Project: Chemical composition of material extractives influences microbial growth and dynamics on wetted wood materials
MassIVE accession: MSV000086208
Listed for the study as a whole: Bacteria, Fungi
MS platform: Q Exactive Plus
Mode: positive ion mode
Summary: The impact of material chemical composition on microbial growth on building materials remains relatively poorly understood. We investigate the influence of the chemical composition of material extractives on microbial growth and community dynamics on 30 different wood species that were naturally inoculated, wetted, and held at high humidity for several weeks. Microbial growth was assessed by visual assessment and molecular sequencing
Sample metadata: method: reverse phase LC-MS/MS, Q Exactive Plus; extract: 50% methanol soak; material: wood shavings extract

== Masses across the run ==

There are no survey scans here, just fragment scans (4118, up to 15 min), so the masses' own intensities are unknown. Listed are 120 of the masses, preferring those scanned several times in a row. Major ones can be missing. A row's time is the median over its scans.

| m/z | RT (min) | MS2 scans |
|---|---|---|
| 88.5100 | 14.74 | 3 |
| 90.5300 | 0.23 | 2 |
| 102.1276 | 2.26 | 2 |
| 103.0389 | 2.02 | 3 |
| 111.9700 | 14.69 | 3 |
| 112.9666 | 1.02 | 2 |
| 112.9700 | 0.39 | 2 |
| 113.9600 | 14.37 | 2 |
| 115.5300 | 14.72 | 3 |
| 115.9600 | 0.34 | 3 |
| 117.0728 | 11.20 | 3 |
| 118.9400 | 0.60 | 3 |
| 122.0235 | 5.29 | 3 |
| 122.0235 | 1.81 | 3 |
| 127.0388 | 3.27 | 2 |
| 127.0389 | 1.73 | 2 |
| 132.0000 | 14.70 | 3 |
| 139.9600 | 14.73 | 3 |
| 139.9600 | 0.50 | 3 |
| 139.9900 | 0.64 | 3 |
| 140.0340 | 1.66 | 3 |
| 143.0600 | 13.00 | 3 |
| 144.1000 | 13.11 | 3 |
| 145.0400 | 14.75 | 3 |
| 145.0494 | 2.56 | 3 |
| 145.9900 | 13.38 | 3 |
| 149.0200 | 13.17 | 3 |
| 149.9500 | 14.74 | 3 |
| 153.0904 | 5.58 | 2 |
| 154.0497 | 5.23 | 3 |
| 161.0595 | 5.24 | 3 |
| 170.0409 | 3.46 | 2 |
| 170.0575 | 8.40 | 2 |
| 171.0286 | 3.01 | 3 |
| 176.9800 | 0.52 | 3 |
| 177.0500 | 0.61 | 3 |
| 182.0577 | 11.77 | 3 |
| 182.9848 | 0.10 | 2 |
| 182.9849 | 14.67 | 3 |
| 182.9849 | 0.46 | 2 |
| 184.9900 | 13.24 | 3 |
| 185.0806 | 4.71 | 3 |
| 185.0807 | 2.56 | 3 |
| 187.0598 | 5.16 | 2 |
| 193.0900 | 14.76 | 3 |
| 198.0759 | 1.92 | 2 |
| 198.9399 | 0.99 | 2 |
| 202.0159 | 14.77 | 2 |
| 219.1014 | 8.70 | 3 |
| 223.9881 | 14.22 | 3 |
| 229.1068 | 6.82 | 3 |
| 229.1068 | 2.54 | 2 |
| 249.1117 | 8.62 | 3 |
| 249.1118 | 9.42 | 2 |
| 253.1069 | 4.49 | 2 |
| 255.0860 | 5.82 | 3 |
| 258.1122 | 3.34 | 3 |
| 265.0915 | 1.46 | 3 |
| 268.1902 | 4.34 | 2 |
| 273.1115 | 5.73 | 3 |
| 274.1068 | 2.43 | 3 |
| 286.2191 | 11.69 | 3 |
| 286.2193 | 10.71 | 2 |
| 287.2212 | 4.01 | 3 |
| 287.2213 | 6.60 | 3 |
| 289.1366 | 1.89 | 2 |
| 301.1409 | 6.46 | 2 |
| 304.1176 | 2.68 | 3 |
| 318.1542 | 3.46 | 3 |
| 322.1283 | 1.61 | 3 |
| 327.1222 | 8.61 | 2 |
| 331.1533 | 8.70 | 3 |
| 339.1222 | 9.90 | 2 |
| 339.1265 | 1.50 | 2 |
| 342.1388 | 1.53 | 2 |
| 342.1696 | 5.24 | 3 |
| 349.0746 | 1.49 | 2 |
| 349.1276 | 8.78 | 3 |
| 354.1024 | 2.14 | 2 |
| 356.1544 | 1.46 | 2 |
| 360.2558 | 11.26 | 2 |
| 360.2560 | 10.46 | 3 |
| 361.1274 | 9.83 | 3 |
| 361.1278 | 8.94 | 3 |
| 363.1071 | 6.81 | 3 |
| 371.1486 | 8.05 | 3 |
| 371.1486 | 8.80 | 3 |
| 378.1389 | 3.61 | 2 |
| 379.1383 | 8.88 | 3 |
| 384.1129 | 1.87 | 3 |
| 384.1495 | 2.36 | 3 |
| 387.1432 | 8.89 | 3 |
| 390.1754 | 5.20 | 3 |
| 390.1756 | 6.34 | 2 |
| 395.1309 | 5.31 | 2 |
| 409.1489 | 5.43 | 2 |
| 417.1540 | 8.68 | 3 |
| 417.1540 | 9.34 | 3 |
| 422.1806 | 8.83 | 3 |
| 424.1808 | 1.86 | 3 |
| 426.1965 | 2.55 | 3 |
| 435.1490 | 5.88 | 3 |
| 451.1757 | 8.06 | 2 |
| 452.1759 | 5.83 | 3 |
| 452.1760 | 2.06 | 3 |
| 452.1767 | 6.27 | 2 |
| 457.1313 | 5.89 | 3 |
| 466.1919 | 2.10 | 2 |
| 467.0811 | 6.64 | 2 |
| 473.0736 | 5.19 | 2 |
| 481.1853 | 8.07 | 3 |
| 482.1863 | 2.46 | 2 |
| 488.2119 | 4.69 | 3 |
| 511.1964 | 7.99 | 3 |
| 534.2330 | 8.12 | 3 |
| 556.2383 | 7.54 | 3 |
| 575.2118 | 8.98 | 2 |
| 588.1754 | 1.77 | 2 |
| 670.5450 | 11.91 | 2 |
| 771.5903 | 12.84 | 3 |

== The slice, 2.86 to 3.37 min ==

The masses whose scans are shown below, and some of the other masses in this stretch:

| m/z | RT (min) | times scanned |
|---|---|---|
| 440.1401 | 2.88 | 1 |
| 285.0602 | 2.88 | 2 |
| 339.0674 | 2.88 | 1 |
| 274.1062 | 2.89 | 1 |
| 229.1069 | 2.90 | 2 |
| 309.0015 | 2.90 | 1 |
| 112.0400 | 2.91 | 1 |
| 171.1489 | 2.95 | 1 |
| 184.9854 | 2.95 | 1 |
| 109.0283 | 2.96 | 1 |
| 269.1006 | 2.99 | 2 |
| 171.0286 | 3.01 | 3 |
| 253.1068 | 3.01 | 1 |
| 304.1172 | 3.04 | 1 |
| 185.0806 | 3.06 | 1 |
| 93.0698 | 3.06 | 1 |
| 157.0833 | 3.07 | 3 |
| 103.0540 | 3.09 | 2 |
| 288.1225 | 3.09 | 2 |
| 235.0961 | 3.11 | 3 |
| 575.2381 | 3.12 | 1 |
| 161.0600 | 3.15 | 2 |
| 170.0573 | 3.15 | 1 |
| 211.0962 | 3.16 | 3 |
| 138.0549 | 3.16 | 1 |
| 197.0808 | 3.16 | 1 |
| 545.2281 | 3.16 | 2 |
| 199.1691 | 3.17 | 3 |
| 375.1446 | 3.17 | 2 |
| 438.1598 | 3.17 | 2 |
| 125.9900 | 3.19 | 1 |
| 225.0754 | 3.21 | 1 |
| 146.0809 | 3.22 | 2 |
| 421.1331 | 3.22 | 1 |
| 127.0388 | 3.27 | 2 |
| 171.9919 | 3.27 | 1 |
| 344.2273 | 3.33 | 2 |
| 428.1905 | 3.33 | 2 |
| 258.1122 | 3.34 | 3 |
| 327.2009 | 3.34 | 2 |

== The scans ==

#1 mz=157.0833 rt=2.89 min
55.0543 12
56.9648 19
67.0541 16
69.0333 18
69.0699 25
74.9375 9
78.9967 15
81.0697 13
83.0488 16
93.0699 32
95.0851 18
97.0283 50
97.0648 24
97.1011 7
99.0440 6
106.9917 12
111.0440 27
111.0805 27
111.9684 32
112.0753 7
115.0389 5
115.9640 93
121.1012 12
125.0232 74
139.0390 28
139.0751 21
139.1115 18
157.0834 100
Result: Tentative composition C6H14NaO3+. A better scan would help confirm this. Much of the strong signal is not assigned to this ion.

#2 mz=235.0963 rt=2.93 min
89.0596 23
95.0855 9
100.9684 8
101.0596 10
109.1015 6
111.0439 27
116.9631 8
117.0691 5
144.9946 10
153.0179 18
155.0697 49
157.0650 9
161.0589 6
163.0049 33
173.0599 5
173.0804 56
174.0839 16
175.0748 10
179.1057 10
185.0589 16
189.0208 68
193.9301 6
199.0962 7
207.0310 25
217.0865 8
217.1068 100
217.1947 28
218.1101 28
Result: Ion C13H15O4+, likely [M+H]+ of C13H14O4; structure open.

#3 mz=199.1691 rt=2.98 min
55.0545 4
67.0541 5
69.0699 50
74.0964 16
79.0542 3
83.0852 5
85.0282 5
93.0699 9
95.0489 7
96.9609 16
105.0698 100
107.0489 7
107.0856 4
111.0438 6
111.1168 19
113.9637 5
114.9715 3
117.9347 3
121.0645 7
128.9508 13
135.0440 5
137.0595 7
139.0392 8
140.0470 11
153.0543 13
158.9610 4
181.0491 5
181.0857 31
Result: Ion C12H23O2+, likely [M+H]+ of C12H22O2; structure open.
Assigned peaks:
- 55.0545: C4H7+ (loss of C8H16O2)
- 67.0541: C5H7+ (loss of C7H16O2)
- 69.0699: C5H9+ (loss of C7H14O2)
- 83.0852: C6H11+ (loss of C6H12O2)
- 85.0282: C4H5O2+ (loss of C8H18)
- 93.0699: C7H9+
- 95.0489: C6H7O+
- 105.0698: C8H9+
- 107.0856: C8H11+
- 111.1168: C8H15+ (loss of C4H8O2)

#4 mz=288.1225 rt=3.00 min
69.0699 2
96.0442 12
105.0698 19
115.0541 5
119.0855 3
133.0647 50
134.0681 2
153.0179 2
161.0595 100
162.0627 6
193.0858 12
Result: Tentative composition C16H18NO4+.
Assigned peaks:
- 96.0442: C5H6NO+ (loss of C11H12O3)
- 105.0698: C8H9+ (loss of C8H9NO4)
- 115.0541: C9H7+ (loss of C7H11NO4)
- 133.0647: C9H9O+ (loss of C7H9NO3)
- 161.0595: C10H9O2+ (loss of C6H9NO2)
- 193.0858: C11H13O3+ (loss of C5H5NO)

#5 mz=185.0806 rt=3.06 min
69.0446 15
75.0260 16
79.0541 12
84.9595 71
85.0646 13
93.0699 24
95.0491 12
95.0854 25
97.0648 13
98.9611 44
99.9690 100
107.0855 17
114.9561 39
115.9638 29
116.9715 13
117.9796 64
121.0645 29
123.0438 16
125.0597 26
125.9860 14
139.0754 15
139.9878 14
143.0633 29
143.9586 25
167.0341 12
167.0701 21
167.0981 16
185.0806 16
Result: Composition C9H13O4+; not identified further. Another ion of the same compound would help confirm this. Much of the strong signal is not assigned to this ion.

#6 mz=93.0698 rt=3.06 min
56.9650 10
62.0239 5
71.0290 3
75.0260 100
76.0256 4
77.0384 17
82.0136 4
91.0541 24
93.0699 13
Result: Composition C7H9+; not identified further. Much of the strong signal is not assigned to this ion.

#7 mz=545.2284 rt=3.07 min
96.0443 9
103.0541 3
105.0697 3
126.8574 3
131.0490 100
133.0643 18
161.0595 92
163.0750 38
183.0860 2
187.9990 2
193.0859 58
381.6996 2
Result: By mass alone: 96.0443 C5H6NO+. Ranked ion formulas (unconfirmed): C31H33N2O7+, score 0.12.

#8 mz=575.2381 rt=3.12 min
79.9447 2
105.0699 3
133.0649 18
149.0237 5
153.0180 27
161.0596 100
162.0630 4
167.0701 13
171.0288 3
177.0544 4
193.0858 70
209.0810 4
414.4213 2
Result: Ranked ion formulas (unconfirmed): C32H35N2O8+, score 0.27.

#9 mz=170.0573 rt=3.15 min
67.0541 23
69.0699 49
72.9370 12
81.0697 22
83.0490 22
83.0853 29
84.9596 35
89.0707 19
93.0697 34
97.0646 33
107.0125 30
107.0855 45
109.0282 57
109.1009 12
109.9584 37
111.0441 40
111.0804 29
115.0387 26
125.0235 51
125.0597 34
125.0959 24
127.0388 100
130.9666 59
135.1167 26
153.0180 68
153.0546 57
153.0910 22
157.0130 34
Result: By mass alone: 153.0546 C8H9O3+, 127.0388 C6H7O3+, 125.0597 C7H9O2+, 125.0235 C6H5O3+, 115.0387 C5H7O3+, 111.0441 C6H7O2+, 109.0282 C6H5O2+, 97.0646 C6H9O+, 93.0697 C7H9+, 89.0707 C3H9N2O+, 67.0541 C5H7+.

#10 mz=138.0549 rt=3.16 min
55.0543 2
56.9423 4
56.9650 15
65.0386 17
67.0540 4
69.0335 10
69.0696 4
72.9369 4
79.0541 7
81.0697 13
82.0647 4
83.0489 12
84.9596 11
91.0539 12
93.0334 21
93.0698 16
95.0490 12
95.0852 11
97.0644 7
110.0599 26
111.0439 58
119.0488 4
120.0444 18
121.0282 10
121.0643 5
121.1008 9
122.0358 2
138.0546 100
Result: Composition C7H8NO2+; not identified further.
Assigned peaks:
- 65.0386: C5H5+ (loss of C2H3NO2)
- 67.0540: C5H7+ (loss of C2HNO2)
- 69.0335: C4H5O+ (loss of C3H3NO)
- 79.0541: C6H7+ (loss of CHNO2)
- 82.0647: C5H8N+ (loss of C2O2)
- 83.0489: C5H7O+ (loss of C2HNO)
- 93.0334: C6H5O+ (loss of CH3NO)
- 95.0490: C6H7O+ (loss of HNCO)
- 110.0599: C6H8NO+ (loss of CO)
- 111.0439: C6H7O2+ (loss of HCN)
- 120.0444: C7H6NO+ (loss of H2O)
- 121.0282: C7H5O2+ (loss of NH3)
- 138.0546: C7H8NO2+ precursor

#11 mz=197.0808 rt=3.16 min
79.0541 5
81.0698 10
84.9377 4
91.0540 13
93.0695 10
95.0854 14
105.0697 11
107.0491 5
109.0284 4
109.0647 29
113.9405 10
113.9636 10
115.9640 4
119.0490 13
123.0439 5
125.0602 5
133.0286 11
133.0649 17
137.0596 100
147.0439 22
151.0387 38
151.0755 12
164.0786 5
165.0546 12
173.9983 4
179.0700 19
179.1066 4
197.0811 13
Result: Composition C10H13O4+; not identified further.
Assigned peaks:
- 79.0541: C6H7+ (loss of C4H6O4)
- 81.0698: C6H9+ (loss of C4H4O4)
- 91.0540: C7H7+ (loss of C3H6O4)
- 93.0695: C7H9+ (loss of C3H4O4)
- 95.0854: C7H11+ (loss of C3H2O4)
- 105.0697: C8H9+ (loss of C2H4O4)
- 107.0491: C7H7O+ (loss of C3H6O3)
- 109.0284: C6H5O2+ (loss of C4H8O2)
- 109.0647: C7H9O+ (loss of C3H4O3)
- 119.0490: C8H7O+ (loss of C2H6O3)
- 123.0439: C7H7O2+ (loss of C3H6O2)
- 125.0602: C7H9O2+ (loss of C3H4O2)
- 133.0286: C8H5O2+
- 133.0649: C9H9O+ (loss of CH2O2 + H2O)
- 137.0596: C8H9O2+ (loss of C2H4O2)
- 147.0439: C9H7O2+
- 151.0387: C8H7O3+ (loss of C2H6O)
- 151.0755: C9H11O2+ (loss of CH2O2)
- 165.0546: C9H9O3+ (loss of CH4O)
- 179.0700: C10H11O3+ (loss of H2O)
- 197.0811: C10H13O4+ precursor

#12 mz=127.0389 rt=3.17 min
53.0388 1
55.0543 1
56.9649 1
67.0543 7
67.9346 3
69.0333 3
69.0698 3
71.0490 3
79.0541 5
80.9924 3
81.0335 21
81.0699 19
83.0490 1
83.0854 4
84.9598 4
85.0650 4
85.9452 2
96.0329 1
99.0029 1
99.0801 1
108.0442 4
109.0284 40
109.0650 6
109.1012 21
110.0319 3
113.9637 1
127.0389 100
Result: Composition C6H7O3+; not identified further. May be an in-source fragment.
Assigned peaks:
- 69.0333: C4H5O+ (loss of C2H2O2)
- 71.0490: C4H7O+ (loss of C2O2)
- 81.0335: C5H5O+ (loss of CH2O2)
- 109.0284: C6H5O2+ (loss of H2O)
- 127.0389: C6H7O3+ precursor

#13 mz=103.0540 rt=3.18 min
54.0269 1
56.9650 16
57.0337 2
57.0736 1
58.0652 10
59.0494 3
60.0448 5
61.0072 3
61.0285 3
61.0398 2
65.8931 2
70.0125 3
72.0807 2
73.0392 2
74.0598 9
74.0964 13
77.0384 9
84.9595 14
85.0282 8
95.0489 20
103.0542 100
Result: Composition C8H7+; not identified further. May be an in-source fragment.

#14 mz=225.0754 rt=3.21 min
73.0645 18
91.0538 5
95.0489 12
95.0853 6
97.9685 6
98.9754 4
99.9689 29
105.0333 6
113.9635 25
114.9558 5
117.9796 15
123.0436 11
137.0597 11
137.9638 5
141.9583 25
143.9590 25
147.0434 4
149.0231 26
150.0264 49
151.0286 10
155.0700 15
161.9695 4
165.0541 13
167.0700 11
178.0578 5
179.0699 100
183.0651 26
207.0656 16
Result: Ion C11H13O5+, likely [M+H]+ of C11H12O5; structure open.
Assigned peaks:
- 73.0645: C4H9O+ (loss of C7H4O4)
- 91.0538: C7H7+ (loss of C4H6O5)
- 95.0489: C6H7O+ (loss of C5H6O4)
- 95.0853: C7H11+ (loss of C4H2O5)
- 105.0333: C7H5O+ (loss of C4H8O4)
- 123.0436: C7H7O2+ (loss of C4H6O3)
- 137.0597: C8H9O2+ (loss of C3H4O3)
- 149.0231: C8H5O3+ (loss of C3H8O2)
- 155.0700: C8H11O3+ (loss of C3H2O2)
- 165.0541: C9H9O3+ (loss of C2H4O2)
- 167.0700: C9H11O3+ (loss of C2H2O2)
- 179.0699: C10H11O3+ (loss of CH2O2)
- 183.0651: C9H11O4+ (loss of C2H2O)
- 207.0656: C11H11O4+ (loss of H2O)

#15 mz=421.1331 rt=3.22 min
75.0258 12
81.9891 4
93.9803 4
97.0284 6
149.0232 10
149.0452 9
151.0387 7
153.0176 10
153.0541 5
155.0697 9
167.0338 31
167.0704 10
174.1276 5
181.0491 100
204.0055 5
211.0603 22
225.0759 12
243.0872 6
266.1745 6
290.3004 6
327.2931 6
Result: Composition C17H25O12+; not identified further.
Assigned peaks:
- 97.0284: C5H5O2+
- 149.0232: C8H5O3+
- 151.0387: C8H7O3+
- 153.0176: C7H5O4+
- 153.0541: C8H9O3+
- 155.0697: C8H11O3+
- 167.0338: C8H7O4+
- 167.0704: C9H11O3+
- 181.0491: C9H9O4+
- 211.0603: C10H11O5+
- 225.0759: C11H13O5+ (loss of C6H12O7)
Chance of each structure for C17H24O12 [M+H]+:
- 5% COC(=O)C1=COC(OC2OC(CO)C(O)C(O)C2O)C(=CCO)C1C(=O)OC
- 5% COC(=O)C1=COC(OC2OC(CO)C(O)C(O)C2O)C(C2CO2)C1CC(=O)O
- 90% not listed

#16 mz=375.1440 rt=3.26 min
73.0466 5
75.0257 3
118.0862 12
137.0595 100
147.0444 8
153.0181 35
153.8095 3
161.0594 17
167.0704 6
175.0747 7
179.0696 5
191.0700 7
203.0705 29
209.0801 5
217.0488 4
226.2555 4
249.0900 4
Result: Ion C20H23O7+, likely [M+H]+ of C20H22O7; structure open. A better scan would help confirm this.
Assigned peaks:
- 137.0595: C8H9O2+
- 147.0444: C9H7O2+
- 153.0181: C7H5O4+
- 161.0594: C10H9O2+
- 167.0704: C9H11O3+
- 175.0747: C11H11O2+
- 179.0696: C10H11O3+ (loss of C10H12O4)
- 191.0700: C11H11O3+ (loss of C9H12O4)
- 203.0705: C12H11O3+ (loss of C8H12O4)
- 209.0801: C11H13O4+ (loss of C9H10O3)
- 249.0900: C17H13O2+

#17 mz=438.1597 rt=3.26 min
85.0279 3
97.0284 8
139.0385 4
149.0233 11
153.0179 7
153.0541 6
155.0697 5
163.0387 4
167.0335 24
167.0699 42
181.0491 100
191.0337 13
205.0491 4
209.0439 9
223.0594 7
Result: Composition C17H28NO12+; not identified further. Likely class: Prenol lipids.
Assigned peaks:
- 97.0284: C5H5O2+
- 149.0233: C8H5O3+
- 153.0179: C7H5O4+
- 153.0541: C8H9O3+
- 155.0697: C8H11O3+
- 167.0335: C8H7O4+
- 167.0699: C9H11O3+
- 181.0491: C9H9O4+
- 191.0337: C10H7O4+
- 209.0439: C10H9O5+
- 223.0594: C11H11O5+

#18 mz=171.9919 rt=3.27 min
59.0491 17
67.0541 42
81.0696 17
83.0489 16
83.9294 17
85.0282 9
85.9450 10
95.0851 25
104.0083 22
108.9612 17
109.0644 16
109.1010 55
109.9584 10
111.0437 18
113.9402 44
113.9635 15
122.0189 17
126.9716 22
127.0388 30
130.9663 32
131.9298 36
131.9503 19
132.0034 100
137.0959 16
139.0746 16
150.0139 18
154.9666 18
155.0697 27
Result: Mass differences fit CH3NO to 126.9716.

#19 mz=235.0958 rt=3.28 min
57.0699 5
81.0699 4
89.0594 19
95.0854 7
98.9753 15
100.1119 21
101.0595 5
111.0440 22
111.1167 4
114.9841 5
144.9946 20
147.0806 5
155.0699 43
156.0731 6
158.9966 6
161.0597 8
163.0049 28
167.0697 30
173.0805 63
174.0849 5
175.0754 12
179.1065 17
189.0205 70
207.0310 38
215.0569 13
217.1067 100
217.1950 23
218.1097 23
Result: Ion C13H15O4+, likely [M+H]+ of C13H14O4; structure open. Much of the strong signal is not assigned to this ion.

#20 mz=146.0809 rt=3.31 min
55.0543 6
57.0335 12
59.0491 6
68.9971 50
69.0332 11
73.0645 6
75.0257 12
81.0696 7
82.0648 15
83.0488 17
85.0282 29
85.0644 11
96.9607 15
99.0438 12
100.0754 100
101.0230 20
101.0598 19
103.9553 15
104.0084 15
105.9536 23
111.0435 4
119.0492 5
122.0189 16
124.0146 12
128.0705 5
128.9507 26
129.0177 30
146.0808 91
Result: Ion C6H12NO3+, likely [M+H]+ of C6H11NO3; structure open.
Assigned peaks:
- 55.0543: C4H7+ (loss of C2H5NO3)
- 57.0335: C3H5O+ (loss of C3H7NO2)
- 59.0491: C3H7O+ (loss of C3H5NO2)
- 68.9971: C3HO2+
- 69.0332: C4H5O+ (loss of C2H7NO2)
- 73.0645: C4H9O+ (loss of C2H3NO2)
- 82.0648: C5H8N+ (loss of CH2O2 + H2O)
- 83.0488: C5H7O+ (loss of CH5NO2)
- 85.0282: C4H5O2+ (loss of C2H7NO)
- 85.0644: C5H9O+ (loss of CH3NO2)
- 99.0438: C5H7O2+ (loss of CH5NO)
- 100.0754: C5H10NO+ (loss of CH2O2)
- 101.0230: C4H5O3+ (loss of C2H7N)
- 101.0598: C5H9O2+ (loss of CH3NO)
- 111.0435: C6H7O2+ (loss of H2O + NH3)
- 128.0705: C6H10NO2+ (loss of H2O)
- 146.0808: C6H12NO3+ precursor

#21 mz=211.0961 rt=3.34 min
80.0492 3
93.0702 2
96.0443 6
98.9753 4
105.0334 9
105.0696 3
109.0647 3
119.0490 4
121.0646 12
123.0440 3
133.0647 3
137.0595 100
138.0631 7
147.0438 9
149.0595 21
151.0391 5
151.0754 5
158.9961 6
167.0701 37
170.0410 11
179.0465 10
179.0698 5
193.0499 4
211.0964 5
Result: Composition C11H15O4+; not identified further. A better scan would help confirm this.
Assigned peaks:
- 105.0334: C7H5O+ (loss of C4H10O3)
- 121.0646: C8H9O+ (loss of C3H6O3)
- 137.0595: C8H9O2+ (loss of C3H6O2)
- 147.0438: C9H7O2+
- 149.0595: C9H9O2+ (loss of C2H6O2)
- 151.0391: C8H7O3+ (loss of C3H8O)
- 151.0754: C9H11O2+ (loss of C2H4O2)
- 167.0701: C9H11O3+ (loss of C2H4O)
- 179.0698: C10H11O3+ (loss of CH4O)
- 211.0964: C11H15O4+ precursor

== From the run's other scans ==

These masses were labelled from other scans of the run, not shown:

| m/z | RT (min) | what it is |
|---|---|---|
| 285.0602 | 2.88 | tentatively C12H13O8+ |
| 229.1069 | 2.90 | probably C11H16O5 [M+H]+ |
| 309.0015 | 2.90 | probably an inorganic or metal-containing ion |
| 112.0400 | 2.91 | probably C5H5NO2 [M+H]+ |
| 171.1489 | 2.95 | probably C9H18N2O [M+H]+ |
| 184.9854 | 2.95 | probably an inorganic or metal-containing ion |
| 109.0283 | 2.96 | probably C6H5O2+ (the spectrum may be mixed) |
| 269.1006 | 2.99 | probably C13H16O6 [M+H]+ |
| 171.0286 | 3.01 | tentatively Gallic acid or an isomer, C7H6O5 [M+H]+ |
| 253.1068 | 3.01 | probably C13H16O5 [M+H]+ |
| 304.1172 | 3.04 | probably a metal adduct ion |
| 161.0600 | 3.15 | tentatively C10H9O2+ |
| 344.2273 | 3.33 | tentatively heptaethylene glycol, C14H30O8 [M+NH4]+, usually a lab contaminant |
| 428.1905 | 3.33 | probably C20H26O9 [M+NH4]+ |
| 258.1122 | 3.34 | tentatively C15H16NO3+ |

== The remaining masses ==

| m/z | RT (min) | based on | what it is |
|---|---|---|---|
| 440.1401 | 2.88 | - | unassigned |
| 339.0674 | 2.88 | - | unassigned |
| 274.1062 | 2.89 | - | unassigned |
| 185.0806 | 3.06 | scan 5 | probably C9H13O4+ (the spectrum may be mixed) |
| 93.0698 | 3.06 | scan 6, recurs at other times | probably C7H9+ (the spectrum may be mixed) (perhaps background, or a peak's tail) |
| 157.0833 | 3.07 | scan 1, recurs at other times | tentatively C6H14NaO3+ (the spectrum may be mixed) (perhaps background, or a peak's tail) |
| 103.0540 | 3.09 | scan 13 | probably C8H7+ |
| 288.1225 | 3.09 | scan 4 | tentatively C16H18NO4+ |
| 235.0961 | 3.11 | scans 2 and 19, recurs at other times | probably C13H14O4 [M+H]+ (perhaps background, or a peak's tail) |
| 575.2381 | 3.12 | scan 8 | unassigned |
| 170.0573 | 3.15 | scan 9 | unassigned |
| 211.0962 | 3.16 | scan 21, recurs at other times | probably C11H15O4+ (perhaps background, or a peak's tail) |
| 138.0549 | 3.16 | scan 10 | C7H8NO2+ |
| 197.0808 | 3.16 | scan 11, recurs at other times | C10H13O4+ (perhaps background, or a peak's tail) |
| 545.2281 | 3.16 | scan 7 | unassigned |
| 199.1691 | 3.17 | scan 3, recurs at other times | probably C12H22O2 [M+H]+ (perhaps background, or a peak's tail) |
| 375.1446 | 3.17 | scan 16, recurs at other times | probably C20H22O7 [M+H]+ (perhaps background, or a peak's tail) |
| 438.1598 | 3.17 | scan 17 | C17H28NO12+ |
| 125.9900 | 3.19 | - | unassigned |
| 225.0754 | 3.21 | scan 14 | probably C11H12O5 [M+H]+ |
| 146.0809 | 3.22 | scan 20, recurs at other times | probably C6H11NO3 [M+H]+ (perhaps background, or a peak's tail) |
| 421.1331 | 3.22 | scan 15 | C17H25O12+ |
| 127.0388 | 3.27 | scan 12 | C6H7O3+ |
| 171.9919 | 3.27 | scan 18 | unassigned |
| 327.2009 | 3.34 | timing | probably [M+H]+ of the molecule that gives 344.2273 (tentatively heptaethylene glycol), usually a lab contaminant |

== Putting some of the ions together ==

- At 3.33 min, 2 masses probably come from one molecule, tentatively heptaethylene glycol (C14H30O8), usually a lab contaminant: 344.2273 [M+NH4]+ and 327.2009 [M+H]+.